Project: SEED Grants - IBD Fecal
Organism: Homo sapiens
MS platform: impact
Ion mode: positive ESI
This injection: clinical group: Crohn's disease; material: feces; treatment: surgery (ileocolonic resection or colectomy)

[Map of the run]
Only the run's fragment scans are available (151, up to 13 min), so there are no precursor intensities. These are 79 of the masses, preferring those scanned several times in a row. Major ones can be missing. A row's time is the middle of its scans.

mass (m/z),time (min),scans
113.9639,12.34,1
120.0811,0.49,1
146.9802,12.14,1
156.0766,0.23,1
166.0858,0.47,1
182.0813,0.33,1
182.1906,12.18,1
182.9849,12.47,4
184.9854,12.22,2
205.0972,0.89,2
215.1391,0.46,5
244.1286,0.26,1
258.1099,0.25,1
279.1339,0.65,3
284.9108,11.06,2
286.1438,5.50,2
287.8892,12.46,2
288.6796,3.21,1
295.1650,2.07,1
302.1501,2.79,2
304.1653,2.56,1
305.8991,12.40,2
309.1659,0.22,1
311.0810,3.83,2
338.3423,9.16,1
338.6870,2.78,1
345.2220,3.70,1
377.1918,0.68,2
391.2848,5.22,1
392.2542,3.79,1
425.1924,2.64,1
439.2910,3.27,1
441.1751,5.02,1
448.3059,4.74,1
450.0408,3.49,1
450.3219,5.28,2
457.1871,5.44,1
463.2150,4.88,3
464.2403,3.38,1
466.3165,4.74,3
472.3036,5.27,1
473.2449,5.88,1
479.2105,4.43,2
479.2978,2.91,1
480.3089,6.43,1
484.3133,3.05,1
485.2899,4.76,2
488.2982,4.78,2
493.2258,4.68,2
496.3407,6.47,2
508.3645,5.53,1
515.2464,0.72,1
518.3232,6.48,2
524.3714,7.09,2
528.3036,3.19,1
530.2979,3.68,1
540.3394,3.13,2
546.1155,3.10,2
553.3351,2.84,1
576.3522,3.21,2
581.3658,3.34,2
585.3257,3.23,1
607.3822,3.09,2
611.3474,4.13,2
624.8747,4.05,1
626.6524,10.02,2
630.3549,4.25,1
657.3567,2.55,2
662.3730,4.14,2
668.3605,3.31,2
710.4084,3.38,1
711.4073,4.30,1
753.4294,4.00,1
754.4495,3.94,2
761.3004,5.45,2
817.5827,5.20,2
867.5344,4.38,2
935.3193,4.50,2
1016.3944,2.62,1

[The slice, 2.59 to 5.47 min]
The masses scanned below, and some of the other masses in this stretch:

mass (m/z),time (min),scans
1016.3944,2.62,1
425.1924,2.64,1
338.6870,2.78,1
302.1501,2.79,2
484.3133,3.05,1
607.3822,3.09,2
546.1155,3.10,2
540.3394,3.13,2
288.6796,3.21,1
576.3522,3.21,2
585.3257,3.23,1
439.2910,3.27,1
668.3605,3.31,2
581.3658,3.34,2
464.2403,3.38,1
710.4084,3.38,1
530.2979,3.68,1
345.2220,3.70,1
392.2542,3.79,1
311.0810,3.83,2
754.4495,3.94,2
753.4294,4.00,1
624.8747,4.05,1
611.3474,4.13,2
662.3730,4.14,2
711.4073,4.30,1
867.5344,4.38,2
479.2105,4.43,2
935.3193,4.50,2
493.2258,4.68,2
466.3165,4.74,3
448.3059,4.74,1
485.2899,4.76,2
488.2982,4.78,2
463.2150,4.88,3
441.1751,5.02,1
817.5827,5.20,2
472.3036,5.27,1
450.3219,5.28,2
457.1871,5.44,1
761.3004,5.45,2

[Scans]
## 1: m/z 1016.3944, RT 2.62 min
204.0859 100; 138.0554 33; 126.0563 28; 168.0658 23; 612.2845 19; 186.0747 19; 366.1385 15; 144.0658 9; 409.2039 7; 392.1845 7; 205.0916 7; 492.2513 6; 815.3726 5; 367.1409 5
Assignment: Likely formula C41H62N2O26 ([M+NH4]+, ion C41H66N3O26+). Estimated probability 0.74.
Peak formulas, by exact mass:
- 138.0554: C7H8NO2+
- 144.0658: C6H10NO3+
- 168.0658: C8H10NO3+
- 204.0859: C8H14NO5+
- 366.1385: C14H24NO10+
- 392.1845: C24H26NO4+

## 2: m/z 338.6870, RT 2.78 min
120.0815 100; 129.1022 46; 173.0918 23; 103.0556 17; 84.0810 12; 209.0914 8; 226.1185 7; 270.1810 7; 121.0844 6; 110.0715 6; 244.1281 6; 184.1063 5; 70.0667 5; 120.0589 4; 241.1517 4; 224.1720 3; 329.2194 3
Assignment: Fragments with one fitting formula: 120.0815 C8H10N+, 84.0810 C5H10N+. Possible markers: 120.0815 (phenylalanine immonium).

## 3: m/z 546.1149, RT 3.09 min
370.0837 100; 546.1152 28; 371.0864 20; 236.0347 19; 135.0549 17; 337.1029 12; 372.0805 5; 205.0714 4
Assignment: Likely formula C22H22F3N3O8S ([M+H]+, ion C22H23F3N3O8S+). Estimated probability 0.97.
Peak formulas, by exact mass:
- 135.0549: C7H7N2O+
- 546.1152: precursor
Possible structures for C22H22F3N3O8S [M+H]+ (probability):
- Cc1c(OCC(F)(F)F)ccnc1CSc1nc2ccc(OC3OC(C(=O)O)C(O)C(O)C3O)cc2[nH]1 45%
- Cc1c(OCC(F)(F)F)ccnc1CSc1nc2c(OC3OC(C(=O)O)C(O)C(O)C3O)cccc2[nH]1 (in silico) 4%
- Cc1c(OCC(F)(F)F)ccnc1CSc1nc2c(O)cccc2n1C1OC(C(=O)O)C(O)C(O)C1O (in silico) 3%
- none of these 48%

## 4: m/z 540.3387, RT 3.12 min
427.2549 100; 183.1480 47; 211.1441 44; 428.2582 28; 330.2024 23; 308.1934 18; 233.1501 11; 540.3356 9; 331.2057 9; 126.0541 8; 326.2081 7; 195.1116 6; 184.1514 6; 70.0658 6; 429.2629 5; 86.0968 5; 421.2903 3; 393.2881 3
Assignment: Likely formula C26H45N5O7 ([M+H]+, ion C26H46N5O7+). Estimated probability 0.97. Likely class: Polypeptides.
Peak formulas, by exact mass:
- 70.0658: C4H8N+
- 86.0968: C5H12N+
- 211.1441: C11H19N2O2+
- 233.1501: C10H21N2O4+
- 308.1934: C11H26N5O5+
- 326.2081: C16H28N3O4+
- 330.2024: C15H28N3O5+
- 427.2549: C20H35N4O6+
- 540.3356: precursor
Possible structures for C26H45N5O7 [M+H]+ (probability):
- CCC(C)C(N)C(=O)N1CCCC1C(=O)N1CCCC1C(=O)NC(CC(C)C)C(=O)NC(C(=O)O)C(C)O 46%
- CCC(C)C(N)C(=O)N1CCCC1C(=O)N1CCCC1C(=O)NC(C(=O)NC(C(=O)O)C(C)O)C(C)CC (in silico) 4%
- CC(C)CC(N)C(=O)N1CCCC1C(=O)N1CCCC1C(=O)NC(CC(C)C)C(=O)NC(C(=O)O)C(C)O (in silico) 3%
- none of these 47%

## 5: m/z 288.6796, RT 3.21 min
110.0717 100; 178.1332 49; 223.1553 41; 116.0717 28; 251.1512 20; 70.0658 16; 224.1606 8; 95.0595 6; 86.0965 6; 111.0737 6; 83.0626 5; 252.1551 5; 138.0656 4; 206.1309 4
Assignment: Fragments with one fitting formula: 86.0965 C5H12N+, 70.0658 C4H8N+. Possible markers: 70.0658 (proline immonium).

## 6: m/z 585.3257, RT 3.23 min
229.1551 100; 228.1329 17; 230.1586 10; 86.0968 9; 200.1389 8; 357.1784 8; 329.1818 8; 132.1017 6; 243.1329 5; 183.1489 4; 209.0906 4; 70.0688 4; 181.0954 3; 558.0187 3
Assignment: Likely formula C26H44N6O9 ([M+H]+, ion C26H45N6O9+). Estimated probability 0.93.
Peak formulas, by exact mass:
- 86.0968: C5H12N+
- 132.1017: C6H14NO2+
- 183.1489: C10H19N2O+
- 200.1389: C9H18N3O2+
- 228.1329: C8H16N6O2+•
- 229.1551: C11H21N2O3+
- 357.1784: C15H25N4O6+

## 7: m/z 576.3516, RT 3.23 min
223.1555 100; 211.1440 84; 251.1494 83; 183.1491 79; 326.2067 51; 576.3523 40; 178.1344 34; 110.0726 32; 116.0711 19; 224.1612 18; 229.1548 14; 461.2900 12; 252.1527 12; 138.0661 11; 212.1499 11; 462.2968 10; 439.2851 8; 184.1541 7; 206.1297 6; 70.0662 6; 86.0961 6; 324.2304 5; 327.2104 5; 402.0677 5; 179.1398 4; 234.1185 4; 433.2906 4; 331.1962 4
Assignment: Likely formula C28H45N7O6 ([M+H]+, ion C28H46N7O6+). Estimated probability 0.98. Likely class: Polypeptides.
Peak formulas, by exact mass:
- 70.0662: C4H8N+
- 86.0961: C5H12N+
- 116.0711: C5H10NO2+
- 138.0661: C6H8N3O+
- 178.1344: C10H16N3+
- 183.1491: C10H19N2O+
- 206.1297: C11H16N3O+
- 211.1440: C11H19N2O2+
- 223.1555: C11H19N4O+
- 229.1548: C11H21N2O3+
- 576.3523: precursor

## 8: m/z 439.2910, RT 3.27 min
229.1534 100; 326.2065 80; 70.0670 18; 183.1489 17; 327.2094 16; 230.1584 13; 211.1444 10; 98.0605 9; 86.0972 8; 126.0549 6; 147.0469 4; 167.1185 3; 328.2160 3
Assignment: Likely formula C22H38N4O5 ([M+H]+, ion C22H39N4O5+).

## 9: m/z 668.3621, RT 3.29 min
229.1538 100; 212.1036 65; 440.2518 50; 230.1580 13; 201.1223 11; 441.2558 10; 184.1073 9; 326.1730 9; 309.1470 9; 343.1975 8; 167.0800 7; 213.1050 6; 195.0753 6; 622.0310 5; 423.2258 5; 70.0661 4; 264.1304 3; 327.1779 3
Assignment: Likely formula C30H49N7O10 ([M+H]+, ion C30H50N7O10+). Estimated probability 1.00. Likely class: Peptidomimetics.
Peak formulas, by exact mass:
- 70.0661: C4H8N+
- 212.1036: C9H14N3O3+
- 309.1470: C16H17N6O+

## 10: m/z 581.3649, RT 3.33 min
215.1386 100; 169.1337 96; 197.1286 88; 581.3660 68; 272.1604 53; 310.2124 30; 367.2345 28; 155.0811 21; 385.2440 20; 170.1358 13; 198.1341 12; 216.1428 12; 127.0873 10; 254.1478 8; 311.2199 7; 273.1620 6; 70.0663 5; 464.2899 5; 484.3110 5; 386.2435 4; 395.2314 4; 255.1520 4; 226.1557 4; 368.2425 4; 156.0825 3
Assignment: [M+H]+ of C28H48N6O7; a weak lead is CC(C)CC(NC(=O)C(NC(=O)C1CCCN1)C(C)C)C(=O)NCC(=O)N1CCCC1C(=O)NC(C(=O)O)C(C)C or something close to it. Estimated probability 0.51. Likely class: Polypeptides.
Peak formulas, by exact mass:
- 127.0873: C6H11N2O+
- 155.0811: C7H11N2O2+
- 169.1337: C9H17N2O+
- 197.1286: C10H17N2O2+
- 215.1386: C10H19N2O3+
- 272.1604: C12H22N3O4+
- 310.2124: C16H28N3O3+
- 311.2199: C14H27N6O2+
- 367.2345: C18H31N4O4+
- 385.2440: C18H33N4O5+
- 386.2435: C22H32N3O3+
- 484.3110: C23H42N5O6+
- 581.3660: precursor
Possible structures for C28H48N6O7 [M+H]+ (probability):
- CC(C)CC(NC(=O)C(NC(=O)C1CCCN1)C(C)C)C(=O)NCC(=O)N1CCCC1C(=O)NC(C(=O)O)C(C)C 20%
- none of these 80%

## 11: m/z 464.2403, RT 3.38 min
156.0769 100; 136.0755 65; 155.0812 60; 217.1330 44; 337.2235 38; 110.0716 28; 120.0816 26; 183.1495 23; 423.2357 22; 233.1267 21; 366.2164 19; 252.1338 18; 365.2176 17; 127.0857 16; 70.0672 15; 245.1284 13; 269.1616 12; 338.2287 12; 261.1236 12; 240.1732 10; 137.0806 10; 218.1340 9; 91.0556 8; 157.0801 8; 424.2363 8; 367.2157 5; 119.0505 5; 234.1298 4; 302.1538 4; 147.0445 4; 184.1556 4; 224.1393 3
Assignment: Fragments with one fitting formula: 156.0769 C6H10N3O2+, 120.0816 C8H10N+. Possible markers: 120.0816 (phenylalanine immonium).

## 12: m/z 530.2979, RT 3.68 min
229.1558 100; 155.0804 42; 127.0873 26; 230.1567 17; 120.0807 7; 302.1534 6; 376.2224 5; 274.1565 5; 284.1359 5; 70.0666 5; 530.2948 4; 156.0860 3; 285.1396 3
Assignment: Likely formula C27H39N5O6 ([M+H]+, ion C27H40N5O6+). Estimated probability 0.99. Likely class: Polypeptides.
Peak formulas, by exact mass:
- 120.0807: C8H10N+
- 127.0873: C6H11N2O+
- 155.0804: C5H9N5O+•
- 229.1558: C11H21N2O3+
- 284.1359: C11H18N5O4+
- 376.2224: C20H30N3O4+
- 530.2948: precursor
Possible structures for C27H39N5O6 [M+H]+ (probability):
- CCC(C)C(NC(=O)C1CCCN1C(=O)C(Cc1ccccc1)NC(=O)C1CCCN1C(=O)CN)C(=O)O 49%
- CC(C)CC(NC(=O)C1CCCN1C(=O)C(Cc1ccccc1)NC(=O)C1CCCN1C(=O)CN)C(=O)O 21%
- none of these 30%

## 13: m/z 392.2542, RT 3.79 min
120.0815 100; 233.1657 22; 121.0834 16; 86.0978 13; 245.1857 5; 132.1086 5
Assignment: [M+H]+ of C21H33N3O4; a weak lead is Phe-Leu-Ile, CCC(C)C(NC(=O)C(CC(C)C)NC(=O)C(N)Cc1ccccc1)C(=O)O or something close to it. Estimated probability 0.53. Likely class: Polypeptides.
Peak formulas, by exact mass:
- 120.0815: C8H10N+
- 233.1657: C14H21N2O+
- 245.1857: C12H25N2O3+

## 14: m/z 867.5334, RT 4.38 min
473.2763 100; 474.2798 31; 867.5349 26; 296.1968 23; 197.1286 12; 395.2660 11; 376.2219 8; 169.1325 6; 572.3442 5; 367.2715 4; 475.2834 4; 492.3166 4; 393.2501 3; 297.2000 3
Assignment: Likely formula C45H70N8O9 ([M+H]+, ion C45H71N8O9+). Estimated probability 0.81.
Peak formulas, by exact mass:
- 197.1286: C10H17N2O2+
- 296.1968: C15H26N3O3+
- 367.2715: C19H35N4O3+
- 572.3442: C30H46N5O6+
- 867.5349: precursor

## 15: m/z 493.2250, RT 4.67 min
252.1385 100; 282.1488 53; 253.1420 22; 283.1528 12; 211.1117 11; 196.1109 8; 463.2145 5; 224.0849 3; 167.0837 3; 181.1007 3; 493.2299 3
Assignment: Likely formula C29H33ClN2O3 ([M+H]+, ion C29H34ClN2O3+). Estimated probability 0.93. Likely class: Benzene and substituted derivatives.
Peak formulas, by exact mass:
- 196.1109: C8H19ClNO2+
- 211.1117: C15H15O+
- 252.1385: C17H18NO+
- 282.1488: C18H20NO2+
- 463.2145: C28H32ClN2O2+
- 493.2299: precursor
Possible structures for C29H33ClN2O3 [M+H]+ (probability):
- loperamide oxide, CN(C)C(=O)C(CC[N+]1([O-])CCC(O)(c2ccc(Cl)cc2)CC1)(c1ccccc1)c1ccccc1 32%
- CN(CO)C(=O)C(CCN1CCC(O)(c2ccc(Cl)cc2)CC1)(c1ccccc1)c1ccccc1 (in silico) 13%
- none of these 55%

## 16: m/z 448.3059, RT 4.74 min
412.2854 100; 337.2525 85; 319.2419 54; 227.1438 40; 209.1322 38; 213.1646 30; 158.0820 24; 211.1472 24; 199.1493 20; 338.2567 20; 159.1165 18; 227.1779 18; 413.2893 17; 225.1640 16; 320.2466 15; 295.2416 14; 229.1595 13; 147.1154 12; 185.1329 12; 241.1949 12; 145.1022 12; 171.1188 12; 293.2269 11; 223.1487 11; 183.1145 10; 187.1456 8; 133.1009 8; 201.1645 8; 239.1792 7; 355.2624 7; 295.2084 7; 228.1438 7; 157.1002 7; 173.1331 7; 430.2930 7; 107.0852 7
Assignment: Level 2: glycocholic acid | C26H43NO6 | [M+H-H2O]+ | C(=O)(O)CNC(=O)CCC(C)C1CCC2C3C(O)CC4CC(O)CCC4(C)C3CC(O)C12C No standard was run, so an isomer is possible.
Peak formulas, by exact mass:
- 133.1009: C10H13+
- 145.1022: C11H13+
- 158.0820: C7H12NO3+ (piece *C(C)CCC(=O)NCC(=O)O)
- 159.1165: C12H15+
- 173.1331: C13H17+
- 185.1329: C14H17+
- 199.1493: C15H19+
- 201.1645: C15H21+
- 209.1322: C16H17+
- 213.1646: C16H21+
- 223.1487: C17H19+
- 225.1640: C17H21+
- 227.1438: C16H19O+
- 229.1595: C16H21O+
- 239.1792: C18H23+
- 241.1949: C18H25+
- 295.2416: C22H31+
- 319.2419: C24H31+
- 337.2525: C24H33O+
- 412.2854: C26H38NO3+

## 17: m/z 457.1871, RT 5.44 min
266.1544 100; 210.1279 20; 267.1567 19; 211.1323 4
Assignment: Formula candidates: C26H25N4O4+ 0.29.

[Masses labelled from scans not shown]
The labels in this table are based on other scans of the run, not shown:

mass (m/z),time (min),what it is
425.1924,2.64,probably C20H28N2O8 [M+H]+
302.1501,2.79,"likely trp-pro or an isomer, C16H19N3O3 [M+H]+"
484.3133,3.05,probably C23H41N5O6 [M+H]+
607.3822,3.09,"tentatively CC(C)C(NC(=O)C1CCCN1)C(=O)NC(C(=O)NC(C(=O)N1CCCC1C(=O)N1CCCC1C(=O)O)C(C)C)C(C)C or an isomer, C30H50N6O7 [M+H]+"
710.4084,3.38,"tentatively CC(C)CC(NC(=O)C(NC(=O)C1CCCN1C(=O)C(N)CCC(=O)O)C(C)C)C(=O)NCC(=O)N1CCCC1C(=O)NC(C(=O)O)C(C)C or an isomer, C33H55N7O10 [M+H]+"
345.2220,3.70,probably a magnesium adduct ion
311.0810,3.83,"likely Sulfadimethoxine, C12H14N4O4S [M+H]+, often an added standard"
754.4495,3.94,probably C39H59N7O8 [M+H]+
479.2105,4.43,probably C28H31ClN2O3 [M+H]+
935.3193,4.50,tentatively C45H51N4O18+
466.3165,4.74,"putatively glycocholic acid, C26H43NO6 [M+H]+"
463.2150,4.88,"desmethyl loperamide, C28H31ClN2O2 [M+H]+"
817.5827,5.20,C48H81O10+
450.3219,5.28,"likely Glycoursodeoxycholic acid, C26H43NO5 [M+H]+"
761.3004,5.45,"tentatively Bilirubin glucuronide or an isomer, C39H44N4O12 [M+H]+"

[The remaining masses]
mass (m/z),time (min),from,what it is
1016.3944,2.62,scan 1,probably C41H62N2O26 [M+NH4]+
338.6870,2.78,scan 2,unknown
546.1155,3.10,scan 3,probably C22H22F3N3O8S [M+H]+
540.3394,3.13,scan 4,probably C26H45N5O7 [M+H]+
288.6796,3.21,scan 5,unknown
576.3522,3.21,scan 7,probably C28H45N7O6 [M+H]+
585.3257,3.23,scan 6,probably C26H44N6O9 [M+H]+
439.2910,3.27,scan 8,probably C22H38N4O5 [M+H]+
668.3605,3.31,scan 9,probably C30H49N7O10 [M+H]+
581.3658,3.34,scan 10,"tentatively CC(C)CC(NC(=O)C(NC(=O)C1CCCN1)C(C)C)C(=O)NCC(=O)N1CCCC1C(=O)NC(C(=O)O)C(C)C or an isomer, C28H48N6O7 [M+H]+"
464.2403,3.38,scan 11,unknown
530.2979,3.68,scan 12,probably C27H39N5O6 [M+H]+
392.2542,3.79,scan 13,"tentatively Phe-Leu-Ile or an isomer, C21H33N3O4 [M+H]+"
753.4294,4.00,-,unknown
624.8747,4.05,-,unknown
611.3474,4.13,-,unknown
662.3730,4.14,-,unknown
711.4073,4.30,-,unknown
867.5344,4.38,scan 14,probably C45H70N8O9 [M+H]+
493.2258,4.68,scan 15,probably C29H33ClN2O3 [M+H]+
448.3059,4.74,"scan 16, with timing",probably [M+H-H2O]+ of the molecule that gives 466.3165 (putatively glycocholic acid)
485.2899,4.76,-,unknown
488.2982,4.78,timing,probably [M+Na]+ of the molecule that gives 466.3165 (putatively glycocholic acid)
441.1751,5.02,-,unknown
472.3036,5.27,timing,probably [M+Na]+ of the molecule that gives 450.3219 (likely Glycoursodeoxycholic acid)
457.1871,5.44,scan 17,unknown

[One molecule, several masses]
- At 4.74 min, 3 masses probably come from one molecule, putatively glycocholic acid (C26H43NO6): 466.3165 [M+H]+, 488.2982 [M+Na]+ and 448.3059 [M+H-H2O]+.
- At 5.28 min, 2 masses probably come from one molecule, likely Glycoursodeoxycholic acid (C26H43NO5): 450.3219 [M+H]+ and 472.3036 [M+Na]+.